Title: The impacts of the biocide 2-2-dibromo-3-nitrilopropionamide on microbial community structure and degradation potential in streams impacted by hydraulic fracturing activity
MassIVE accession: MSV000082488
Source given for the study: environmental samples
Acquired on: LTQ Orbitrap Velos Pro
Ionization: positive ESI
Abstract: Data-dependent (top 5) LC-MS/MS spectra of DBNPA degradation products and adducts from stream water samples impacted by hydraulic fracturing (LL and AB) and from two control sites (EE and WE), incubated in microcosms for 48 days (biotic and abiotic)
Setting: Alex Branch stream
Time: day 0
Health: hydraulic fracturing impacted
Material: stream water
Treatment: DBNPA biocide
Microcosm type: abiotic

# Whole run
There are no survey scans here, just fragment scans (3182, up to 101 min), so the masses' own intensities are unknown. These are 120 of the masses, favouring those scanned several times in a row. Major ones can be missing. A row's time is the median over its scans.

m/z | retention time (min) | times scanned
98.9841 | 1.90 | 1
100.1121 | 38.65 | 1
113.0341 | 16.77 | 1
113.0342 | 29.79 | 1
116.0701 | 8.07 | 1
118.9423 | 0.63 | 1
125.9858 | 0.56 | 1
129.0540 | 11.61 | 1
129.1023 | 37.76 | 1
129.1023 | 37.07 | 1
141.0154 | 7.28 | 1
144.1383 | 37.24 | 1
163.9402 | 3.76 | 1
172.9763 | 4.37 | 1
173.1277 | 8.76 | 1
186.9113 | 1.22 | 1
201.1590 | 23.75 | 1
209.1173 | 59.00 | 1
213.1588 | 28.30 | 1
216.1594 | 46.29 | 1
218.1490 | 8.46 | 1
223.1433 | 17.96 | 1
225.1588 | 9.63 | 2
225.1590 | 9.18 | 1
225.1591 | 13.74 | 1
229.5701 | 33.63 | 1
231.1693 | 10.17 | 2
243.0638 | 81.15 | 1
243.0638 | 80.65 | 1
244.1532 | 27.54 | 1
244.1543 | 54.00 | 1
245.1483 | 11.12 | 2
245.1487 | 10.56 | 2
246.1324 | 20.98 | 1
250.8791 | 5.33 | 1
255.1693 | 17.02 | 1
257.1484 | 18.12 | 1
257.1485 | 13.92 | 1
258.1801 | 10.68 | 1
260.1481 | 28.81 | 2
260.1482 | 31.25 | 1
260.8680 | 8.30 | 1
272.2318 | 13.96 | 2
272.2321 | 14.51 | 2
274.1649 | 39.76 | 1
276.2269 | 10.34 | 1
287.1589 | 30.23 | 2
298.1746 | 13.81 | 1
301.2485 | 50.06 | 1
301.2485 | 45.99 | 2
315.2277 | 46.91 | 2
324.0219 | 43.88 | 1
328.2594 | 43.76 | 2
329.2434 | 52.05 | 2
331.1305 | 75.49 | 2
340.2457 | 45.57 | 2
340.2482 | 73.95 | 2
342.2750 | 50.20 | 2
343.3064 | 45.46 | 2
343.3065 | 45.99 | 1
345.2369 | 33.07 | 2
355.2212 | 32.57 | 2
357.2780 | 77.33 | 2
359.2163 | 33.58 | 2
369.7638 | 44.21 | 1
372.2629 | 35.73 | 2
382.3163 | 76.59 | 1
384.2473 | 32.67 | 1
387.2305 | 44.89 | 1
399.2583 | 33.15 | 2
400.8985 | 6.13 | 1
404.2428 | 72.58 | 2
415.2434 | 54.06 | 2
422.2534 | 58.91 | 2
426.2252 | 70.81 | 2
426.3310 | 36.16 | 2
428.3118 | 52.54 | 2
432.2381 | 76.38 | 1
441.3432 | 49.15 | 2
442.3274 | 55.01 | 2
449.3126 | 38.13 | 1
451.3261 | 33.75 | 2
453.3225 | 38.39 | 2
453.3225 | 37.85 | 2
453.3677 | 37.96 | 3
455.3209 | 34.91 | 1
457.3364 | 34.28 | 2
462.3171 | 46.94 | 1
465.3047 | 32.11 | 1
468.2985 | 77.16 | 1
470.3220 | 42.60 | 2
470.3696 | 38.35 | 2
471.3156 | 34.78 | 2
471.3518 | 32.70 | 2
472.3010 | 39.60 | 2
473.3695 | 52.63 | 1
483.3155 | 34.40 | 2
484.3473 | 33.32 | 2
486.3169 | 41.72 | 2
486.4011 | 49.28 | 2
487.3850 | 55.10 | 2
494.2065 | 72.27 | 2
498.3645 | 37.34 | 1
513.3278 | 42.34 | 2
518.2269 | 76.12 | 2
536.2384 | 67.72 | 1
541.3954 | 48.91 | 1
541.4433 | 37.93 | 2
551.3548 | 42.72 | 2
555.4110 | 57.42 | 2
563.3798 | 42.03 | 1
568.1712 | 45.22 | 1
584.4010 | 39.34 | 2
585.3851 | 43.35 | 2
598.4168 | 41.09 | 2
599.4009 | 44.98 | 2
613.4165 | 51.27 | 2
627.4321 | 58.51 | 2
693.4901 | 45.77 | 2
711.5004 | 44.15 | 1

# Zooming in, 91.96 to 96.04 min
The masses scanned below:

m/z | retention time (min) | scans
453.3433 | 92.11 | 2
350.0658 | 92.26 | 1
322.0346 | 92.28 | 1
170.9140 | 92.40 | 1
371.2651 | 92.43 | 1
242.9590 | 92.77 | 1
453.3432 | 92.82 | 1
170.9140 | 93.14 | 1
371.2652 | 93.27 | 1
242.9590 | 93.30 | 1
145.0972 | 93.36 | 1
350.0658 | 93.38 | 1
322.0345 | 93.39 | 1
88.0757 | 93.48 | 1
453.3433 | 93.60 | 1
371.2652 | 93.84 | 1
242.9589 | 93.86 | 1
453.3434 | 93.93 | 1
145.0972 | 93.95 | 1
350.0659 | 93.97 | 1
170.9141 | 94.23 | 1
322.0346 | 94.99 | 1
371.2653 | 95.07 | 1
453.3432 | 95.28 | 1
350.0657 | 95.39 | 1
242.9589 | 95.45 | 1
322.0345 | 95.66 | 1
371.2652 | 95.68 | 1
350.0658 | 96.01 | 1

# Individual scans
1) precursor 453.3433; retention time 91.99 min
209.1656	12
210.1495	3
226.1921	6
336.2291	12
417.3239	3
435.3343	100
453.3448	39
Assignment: Tentatively O=C1CCCCC(=O)NCCCCCCNC(=O)CCCCC(=O)NCCCCCCN1 (C24H44N4O4, [M+H]+).
Peak assignments:
- 453.3448: C24H45N4O4+ precursor
- 435.3343: C24H43N4O3+
- 336.2291: C18H30N3O3+
- 226.1921: C12H24N3O+
- 209.1656: C12H21N2O+
Candidates for C24H44N4O4 [M+H]+, with the chance of each:
- O=C1CCCCC(=O)NCCCCCCNC(=O)CCCCC(=O)NCCCCCCN1, p=0.64
- O=C1CCCCCNC(=O)CCCCCNC(=O)CCCCCNC(=O)CCCCCN1, p=0.08
- none of these, p=0.28

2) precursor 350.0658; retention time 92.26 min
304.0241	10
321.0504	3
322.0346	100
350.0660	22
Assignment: Tentative formulas, best first: C19H12NO6+ 0.47. Precursor loses C2H4 to 322.0346, C2H6O to 304.0241.

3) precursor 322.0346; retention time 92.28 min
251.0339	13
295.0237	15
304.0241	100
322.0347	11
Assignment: Tentative formulas, best first: C9H12N3O8S+ 0.21. Precursor loses H2O to 304.0241, HCN to 295.0237.

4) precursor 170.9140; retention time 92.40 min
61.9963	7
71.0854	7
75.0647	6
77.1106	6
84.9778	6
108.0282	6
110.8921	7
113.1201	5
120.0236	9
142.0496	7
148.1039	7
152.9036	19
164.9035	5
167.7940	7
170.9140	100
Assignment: Best ion formula, uncertain: C2H3Cl3NaO+.

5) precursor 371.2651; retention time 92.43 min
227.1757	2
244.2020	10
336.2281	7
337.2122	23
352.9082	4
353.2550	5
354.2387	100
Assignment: [M+H]+ of C18H34N4O4; a weak lead is N'-[6-[(6-amino-6-oxohexanoyl)amino]hexyl]hexanediamide, NC(=O)CCCCC(=O)NCCCCCCNC(=O)CCCCC(N)=O or something close to it.
Peak assignments:
- 354.2387: C18H32N3O4+
- 353.2550: C18H33N4O3+
- 336.2281: C18H30N3O3+
- 244.2020: C12H26N3O2+
Candidates for C18H34N4O4 [M+H]+, with the chance of each:
- N'-[6-[(6-amino-6-oxohexanoyl)amino]hexyl]hexanediamide, NC(=O)CCCCC(=O)NCCCCCCNC(=O)CCCCC(N)=O, p=0.39
- none of these, p=0.61

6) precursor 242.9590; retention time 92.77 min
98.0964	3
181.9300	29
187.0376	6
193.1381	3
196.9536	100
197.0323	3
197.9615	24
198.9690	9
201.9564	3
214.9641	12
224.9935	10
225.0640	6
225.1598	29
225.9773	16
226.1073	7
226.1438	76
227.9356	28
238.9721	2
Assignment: Reads as metal adduct ion.

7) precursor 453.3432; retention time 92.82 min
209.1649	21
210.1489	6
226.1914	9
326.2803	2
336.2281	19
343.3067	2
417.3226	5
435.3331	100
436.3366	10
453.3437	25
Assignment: Tentatively O=C1CCCCC(=O)NCCCCCCNC(=O)CCCCC(=O)NCCCCCCN1 (C24H44N4O4, [M+H]+). Likely class: Lactams.
Peak assignments:
- 453.3437: C24H45N4O4+ precursor
- 435.3331: C24H43N4O3+
- 417.3226: C24H41N4O2+
- 336.2281: C18H30N3O3+
- 226.1914: C12H24N3O+
- 210.1489: C12H20NO2+
- 209.1649: C12H21N2O+
Candidates for C24H44N4O4 [M+H]+, with the chance of each:
- O=C1CCCCC(=O)NCCCCCCNC(=O)CCCCC(=O)NCCCCCCN1, p=0.65
- O=C1CCCCCNC(=O)CCCCCNC(=O)CCCCCNC(=O)CCCCCN1, p=0.08
- none of these, p=0.27

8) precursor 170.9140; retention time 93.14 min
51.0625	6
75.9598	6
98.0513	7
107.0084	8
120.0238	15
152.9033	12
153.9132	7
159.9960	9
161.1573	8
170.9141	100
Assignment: Best ion formula, uncertain: C2H3Cl3NaO+.

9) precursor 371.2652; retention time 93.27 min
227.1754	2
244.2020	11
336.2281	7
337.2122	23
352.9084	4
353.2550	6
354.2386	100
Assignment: [M+H]+ of C18H34N4O4; a weak lead is N'-[6-[(6-amino-6-oxohexanoyl)amino]hexyl]hexanediamide, NC(=O)CCCCC(=O)NCCCCCCNC(=O)CCCCC(N)=O or something close to it.
Peak assignments:
- 354.2386: C18H32N3O4+
- 353.2550: C18H33N4O3+
- 336.2281: C18H30N3O3+
- 244.2020: C12H26N3O2+
Candidates for C18H34N4O4 [M+H]+, with the chance of each:
- N'-[6-[(6-amino-6-oxohexanoyl)amino]hexyl]hexanediamide, NC(=O)CCCCC(=O)NCCCCCCNC(=O)CCCCC(N)=O, p=0.39
- none of these, p=0.61

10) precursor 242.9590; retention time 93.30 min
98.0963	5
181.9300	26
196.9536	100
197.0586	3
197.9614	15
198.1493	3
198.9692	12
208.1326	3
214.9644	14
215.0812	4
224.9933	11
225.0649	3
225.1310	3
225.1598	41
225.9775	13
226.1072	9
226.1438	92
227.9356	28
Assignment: Reads as metal adduct ion.

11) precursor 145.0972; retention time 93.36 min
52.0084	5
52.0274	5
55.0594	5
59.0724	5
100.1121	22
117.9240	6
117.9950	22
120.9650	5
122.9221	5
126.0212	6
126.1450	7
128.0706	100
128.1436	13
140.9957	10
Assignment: Likely formula C6H12N2O2 ([M+H]+, ion C6H13N2O2+).
Peak assignments:
- 128.0706: C6H10NO2+
Candidates for C6H12N2O2 [M+H]+, with the chance of each:
- Adipamide, NC(=O)CCCCC(N)=O, p=0.07
- NCCCCNC(=O)C=O (in silico), p=0.04
- none of these, p=0.89

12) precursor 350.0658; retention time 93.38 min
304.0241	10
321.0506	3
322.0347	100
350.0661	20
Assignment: Tentative formulas, best first: C19H12NO6+ 0.44. Precursor loses C2H4 to 322.0347, C2H6O to 304.0241.

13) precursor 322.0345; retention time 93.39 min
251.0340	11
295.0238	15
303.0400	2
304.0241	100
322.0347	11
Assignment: Tentative formulas, best first: C9H12N3O8S+ 0.24. Precursor loses H2O to 304.0241, HCN to 295.0238.

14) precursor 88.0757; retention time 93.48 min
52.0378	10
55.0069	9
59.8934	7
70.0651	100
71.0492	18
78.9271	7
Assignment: Likely formula C4H9NO ([M+H]+, ion C4H10NO+).
Peak assignments:
- 71.0492: C4H7O+
- 70.0651: C4H8N+
Candidates for C4H9NO [M+H]+, with the chance of each:
- 3-iminobutan-2-ol, CC(=N)C(C)O, p=0.13
- 4-iminobutan-2-ol, CC(O)CC=N, p=0.08
- 4-iminobutan-1-ol, N=CCCCO, p=0.05
- none of these, p=0.74

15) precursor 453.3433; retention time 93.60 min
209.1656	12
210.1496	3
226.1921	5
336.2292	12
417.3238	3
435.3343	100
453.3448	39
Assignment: Tentatively O=C1CCCCC(=O)NCCCCCCNC(=O)CCCCC(=O)NCCCCCCN1 (C24H44N4O4, [M+H]+).
Peak assignments:
- 453.3448: C24H45N4O4+ precursor
- 435.3343: C24H43N4O3+
- 336.2292: C18H30N3O3+
- 226.1921: C12H24N3O+
- 209.1656: C12H21N2O+
Candidates for C24H44N4O4 [M+H]+, with the chance of each:
- O=C1CCCCC(=O)NCCCCCCNC(=O)CCCCC(=O)NCCCCCCN1, p=0.64
- O=C1CCCCCNC(=O)CCCCCNC(=O)CCCCCNC(=O)CCCCCN1, p=0.08
- none of these, p=0.28

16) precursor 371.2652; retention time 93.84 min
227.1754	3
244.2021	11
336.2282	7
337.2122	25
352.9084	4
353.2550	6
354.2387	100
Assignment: [M+H]+ of C18H34N4O4; a weak lead is N'-[6-[(6-amino-6-oxohexanoyl)amino]hexyl]hexanediamide, NC(=O)CCCCC(=O)NCCCCCCNC(=O)CCCCC(N)=O or something close to it.
Peak assignments:
- 354.2387: C18H32N3O4+
- 353.2550: C18H33N4O3+
- 336.2282: C18H30N3O3+
- 244.2021: C12H26N3O2+
Candidates for C18H34N4O4 [M+H]+, with the chance of each:
- N'-[6-[(6-amino-6-oxohexanoyl)amino]hexyl]hexanediamide, NC(=O)CCCCC(=O)NCCCCCCNC(=O)CCCCC(N)=O, p=0.39
- none of these, p=0.61

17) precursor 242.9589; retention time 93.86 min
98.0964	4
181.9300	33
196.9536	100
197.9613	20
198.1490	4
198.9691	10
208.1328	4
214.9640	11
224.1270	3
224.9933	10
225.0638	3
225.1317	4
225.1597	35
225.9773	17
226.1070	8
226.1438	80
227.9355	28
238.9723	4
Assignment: Reads as metal adduct ion.

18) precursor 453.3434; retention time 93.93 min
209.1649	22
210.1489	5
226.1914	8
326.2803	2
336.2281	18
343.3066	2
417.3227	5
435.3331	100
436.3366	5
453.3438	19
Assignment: Tentatively O=C1CCCCC(=O)NCCCCCCNC(=O)CCCCC(=O)NCCCCCCN1 (C24H44N4O4, [M+H]+).
Peak assignments:
- 453.3438: C24H45N4O4+ precursor
- 435.3331: C24H43N4O3+
- 417.3227: C24H41N4O2+
- 336.2281: C18H30N3O3+
- 226.1914: C12H24N3O+
- 210.1489: C12H20NO2+
- 209.1649: C12H21N2O+
Candidates for C24H44N4O4 [M+H]+, with the chance of each:
- O=C1CCCCC(=O)NCCCCCCNC(=O)CCCCC(=O)NCCCCCCN1, p=0.65
- O=C1CCCCCNC(=O)CCCCCNC(=O)CCCCCNC(=O)CCCCCN1, p=0.08
- none of these, p=0.27

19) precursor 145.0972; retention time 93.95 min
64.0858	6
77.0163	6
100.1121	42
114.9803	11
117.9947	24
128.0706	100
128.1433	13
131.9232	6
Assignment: Likely formula C6H12N2O2 ([M+H]+, ion C6H13N2O2+).
Peak assignments:
- 128.0706: C6H10NO2+
Candidates for C6H12N2O2 [M+H]+, with the chance of each:
- Adipamide, NC(=O)CCCCC(N)=O, p=0.07
- NCCCCNC(=O)C=O (in silico), p=0.04
- none of these, p=0.89

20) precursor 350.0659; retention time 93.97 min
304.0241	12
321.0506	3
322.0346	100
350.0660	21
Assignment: Tentative formulas, best first: C19H12NO6+ 0.44. Precursor loses C2H4 to 322.0346, C2H6O to 304.0241.

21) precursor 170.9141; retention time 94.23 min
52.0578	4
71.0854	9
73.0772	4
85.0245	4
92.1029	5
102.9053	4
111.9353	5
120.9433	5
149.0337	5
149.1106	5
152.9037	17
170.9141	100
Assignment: Best ion formula, uncertain: C2H3Cl3NaO+.

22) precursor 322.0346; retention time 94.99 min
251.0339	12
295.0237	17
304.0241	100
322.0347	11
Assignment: Tentative formulas, best first: C9H12N3O8S+ 0.24; C12H13NNaO6S+ 0.09. Precursor loses H2O to 304.0241, HCN to 295.0237.

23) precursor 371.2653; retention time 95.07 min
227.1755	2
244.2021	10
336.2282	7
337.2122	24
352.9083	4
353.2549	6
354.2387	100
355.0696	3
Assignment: [M+H]+ of C18H34N4O4; a weak lead is N'-[6-[(6-amino-6-oxohexanoyl)amino]hexyl]hexanediamide, NC(=O)CCCCC(=O)NCCCCCCNC(=O)CCCCC(N)=O or something close to it.
Peak assignments:
- 354.2387: C18H32N3O4+
- 353.2549: C18H33N4O3+
- 336.2282: C18H30N3O3+
- 244.2021: C12H26N3O2+
Candidates for C18H34N4O4 [M+H]+, with the chance of each:
- N'-[6-[(6-amino-6-oxohexanoyl)amino]hexyl]hexanediamide, NC(=O)CCCCC(=O)NCCCCCCNC(=O)CCCCC(N)=O, p=0.39
- none of these, p=0.61

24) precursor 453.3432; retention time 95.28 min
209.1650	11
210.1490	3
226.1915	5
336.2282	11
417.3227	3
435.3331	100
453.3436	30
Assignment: Tentatively O=C1CCCCC(=O)NCCCCCCNC(=O)CCCCC(=O)NCCCCCCN1 (C24H44N4O4, [M+H]+).
Peak assignments:
- 453.3436: C24H45N4O4+ precursor
- 435.3331: C24H43N4O3+
- 336.2282: C18H30N3O3+
- 226.1915: C12H24N3O+
- 209.1650: C12H21N2O+
Candidates for C24H44N4O4 [M+H]+, with the chance of each:
- O=C1CCCCC(=O)NCCCCCCNC(=O)CCCCC(=O)NCCCCCCN1, p=0.64
- O=C1CCCCCNC(=O)CCCCCNC(=O)CCCCCNC(=O)CCCCCN1, p=0.08
- none of these, p=0.28

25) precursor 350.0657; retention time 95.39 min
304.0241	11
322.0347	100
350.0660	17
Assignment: Tentative formulas, best first: C19H12NO6+ 0.45. Precursor loses C2H4 to 322.0347, C2H6O to 304.0241.

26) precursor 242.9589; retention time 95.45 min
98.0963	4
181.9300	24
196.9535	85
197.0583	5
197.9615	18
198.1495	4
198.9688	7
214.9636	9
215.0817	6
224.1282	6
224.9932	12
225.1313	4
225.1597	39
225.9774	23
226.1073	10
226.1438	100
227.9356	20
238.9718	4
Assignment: Reads as metal adduct ion.

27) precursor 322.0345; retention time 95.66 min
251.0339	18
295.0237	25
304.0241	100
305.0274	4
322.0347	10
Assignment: Tentative formulas, best first: C9H12N3O8S+ 0.24. Precursor loses H2O to 304.0241, HCN to 295.0237.

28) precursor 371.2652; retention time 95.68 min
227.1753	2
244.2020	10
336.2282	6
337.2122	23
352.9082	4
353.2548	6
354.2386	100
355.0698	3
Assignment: [M+H]+ of C18H34N4O4; a weak lead is N'-[6-[(6-amino-6-oxohexanoyl)amino]hexyl]hexanediamide, NC(=O)CCCCC(=O)NCCCCCCNC(=O)CCCCC(N)=O or something close to it.
Peak assignments:
- 354.2386: C18H32N3O4+
- 353.2548: C18H33N4O3+
- 336.2282: C18H30N3O3+
- 244.2020: C12H26N3O2+
Candidates for C18H34N4O4 [M+H]+, with the chance of each:
- N'-[6-[(6-amino-6-oxohexanoyl)amino]hexyl]hexanediamide, NC(=O)CCCCC(=O)NCCCCCCNC(=O)CCCCC(N)=O, p=0.39
- none of these, p=0.61

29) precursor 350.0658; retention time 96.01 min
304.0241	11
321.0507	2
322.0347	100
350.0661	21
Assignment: Tentative formulas, best first: C19H12NO6+ 0.47. Precursor loses C2H4 to 322.0347, C2H6O to 304.0241.

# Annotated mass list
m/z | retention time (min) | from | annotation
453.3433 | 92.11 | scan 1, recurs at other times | tentatively O=C1CCCCC(=O)NCCCCCCNC(=O)CCCCC(=O)NCCCCCCN1, C24H44N4O4 [M+H]+, usually a lab contaminant (perhaps background, or a peak's tail)
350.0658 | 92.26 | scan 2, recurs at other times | no label (perhaps background, or a peak's tail)
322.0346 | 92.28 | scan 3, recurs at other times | no label (perhaps background, or a peak's tail)
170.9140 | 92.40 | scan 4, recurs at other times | tentatively C2H3Cl3NaO+ (perhaps background, or a peak's tail)
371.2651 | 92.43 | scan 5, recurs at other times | tentatively N'-[6-[(6-amino-6-oxohexanoyl)amino]hexyl]hexanediamide or an isomer, C18H34N4O4 [M+H]+, usually a lab contaminant (perhaps background, or a peak's tail)
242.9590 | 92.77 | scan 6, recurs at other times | probably a metal adduct ion (perhaps background, or a peak's tail)
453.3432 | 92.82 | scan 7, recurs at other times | tentatively O=C1CCCCC(=O)NCCCCCCNC(=O)CCCCC(=O)NCCCCCCN1, C24H44N4O4 [M+H]+, usually a lab contaminant (perhaps background, or a peak's tail)
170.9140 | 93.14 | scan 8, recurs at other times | tentatively C2H3Cl3NaO+ (perhaps background, or a peak's tail)
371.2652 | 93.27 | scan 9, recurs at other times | tentatively N'-[6-[(6-amino-6-oxohexanoyl)amino]hexyl]hexanediamide or an isomer, C18H34N4O4 [M+H]+, usually a lab contaminant (perhaps background, or a peak's tail)
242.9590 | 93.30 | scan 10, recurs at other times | probably a metal adduct ion (perhaps background, or a peak's tail)
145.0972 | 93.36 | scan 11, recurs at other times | probably C6H12N2O2 [M+H]+ (perhaps background, or a peak's tail)
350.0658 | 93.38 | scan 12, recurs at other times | no label (perhaps background, or a peak's tail)
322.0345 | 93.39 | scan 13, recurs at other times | no label (perhaps background, or a peak's tail)
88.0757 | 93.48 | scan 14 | probably C4H9NO [M+H]+
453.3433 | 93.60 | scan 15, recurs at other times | tentatively O=C1CCCCC(=O)NCCCCCCNC(=O)CCCCC(=O)NCCCCCCN1, C24H44N4O4 [M+H]+, usually a lab contaminant (perhaps background, or a peak's tail)
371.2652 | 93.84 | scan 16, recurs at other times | tentatively N'-[6-[(6-amino-6-oxohexanoyl)amino]hexyl]hexanediamide or an isomer, C18H34N4O4 [M+H]+, usually a lab contaminant (perhaps background, or a peak's tail)
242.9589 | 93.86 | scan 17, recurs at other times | probably a metal adduct ion (perhaps background, or a peak's tail)
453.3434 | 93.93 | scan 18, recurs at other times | tentatively O=C1CCCCC(=O)NCCCCCCNC(=O)CCCCC(=O)NCCCCCCN1, C24H44N4O4 [M+H]+, usually a lab contaminant (perhaps background, or a peak's tail)
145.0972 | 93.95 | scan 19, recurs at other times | probably C6H12N2O2 [M+H]+ (perhaps background, or a peak's tail)
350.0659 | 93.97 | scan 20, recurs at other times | no label (perhaps background, or a peak's tail)
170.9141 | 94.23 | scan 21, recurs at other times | tentatively C2H3Cl3NaO+ (perhaps background, or a peak's tail)
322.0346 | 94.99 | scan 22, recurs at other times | no label (perhaps background, or a peak's tail)
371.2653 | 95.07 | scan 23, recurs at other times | tentatively N'-[6-[(6-amino-6-oxohexanoyl)amino]hexyl]hexanediamide or an isomer, C18H34N4O4 [M+H]+, usually a lab contaminant (perhaps background, or a peak's tail)
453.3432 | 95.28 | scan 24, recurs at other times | tentatively O=C1CCCCC(=O)NCCCCCCNC(=O)CCCCC(=O)NCCCCCCN1, C24H44N4O4 [M+H]+, usually a lab contaminant (perhaps background, or a peak's tail)
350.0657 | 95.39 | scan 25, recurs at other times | no label (perhaps background, or a peak's tail)
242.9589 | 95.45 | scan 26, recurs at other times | probably a metal adduct ion (perhaps background, or a peak's tail)
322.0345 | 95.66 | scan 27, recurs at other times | no label (perhaps background, or a peak's tail)
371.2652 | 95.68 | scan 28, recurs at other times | tentatively N'-[6-[(6-amino-6-oxohexanoyl)amino]hexyl]hexanediamide or an isomer, C18H34N4O4 [M+H]+, usually a lab contaminant (perhaps background, or a peak's tail)
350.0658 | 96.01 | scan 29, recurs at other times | no label (perhaps background, or a peak's tail)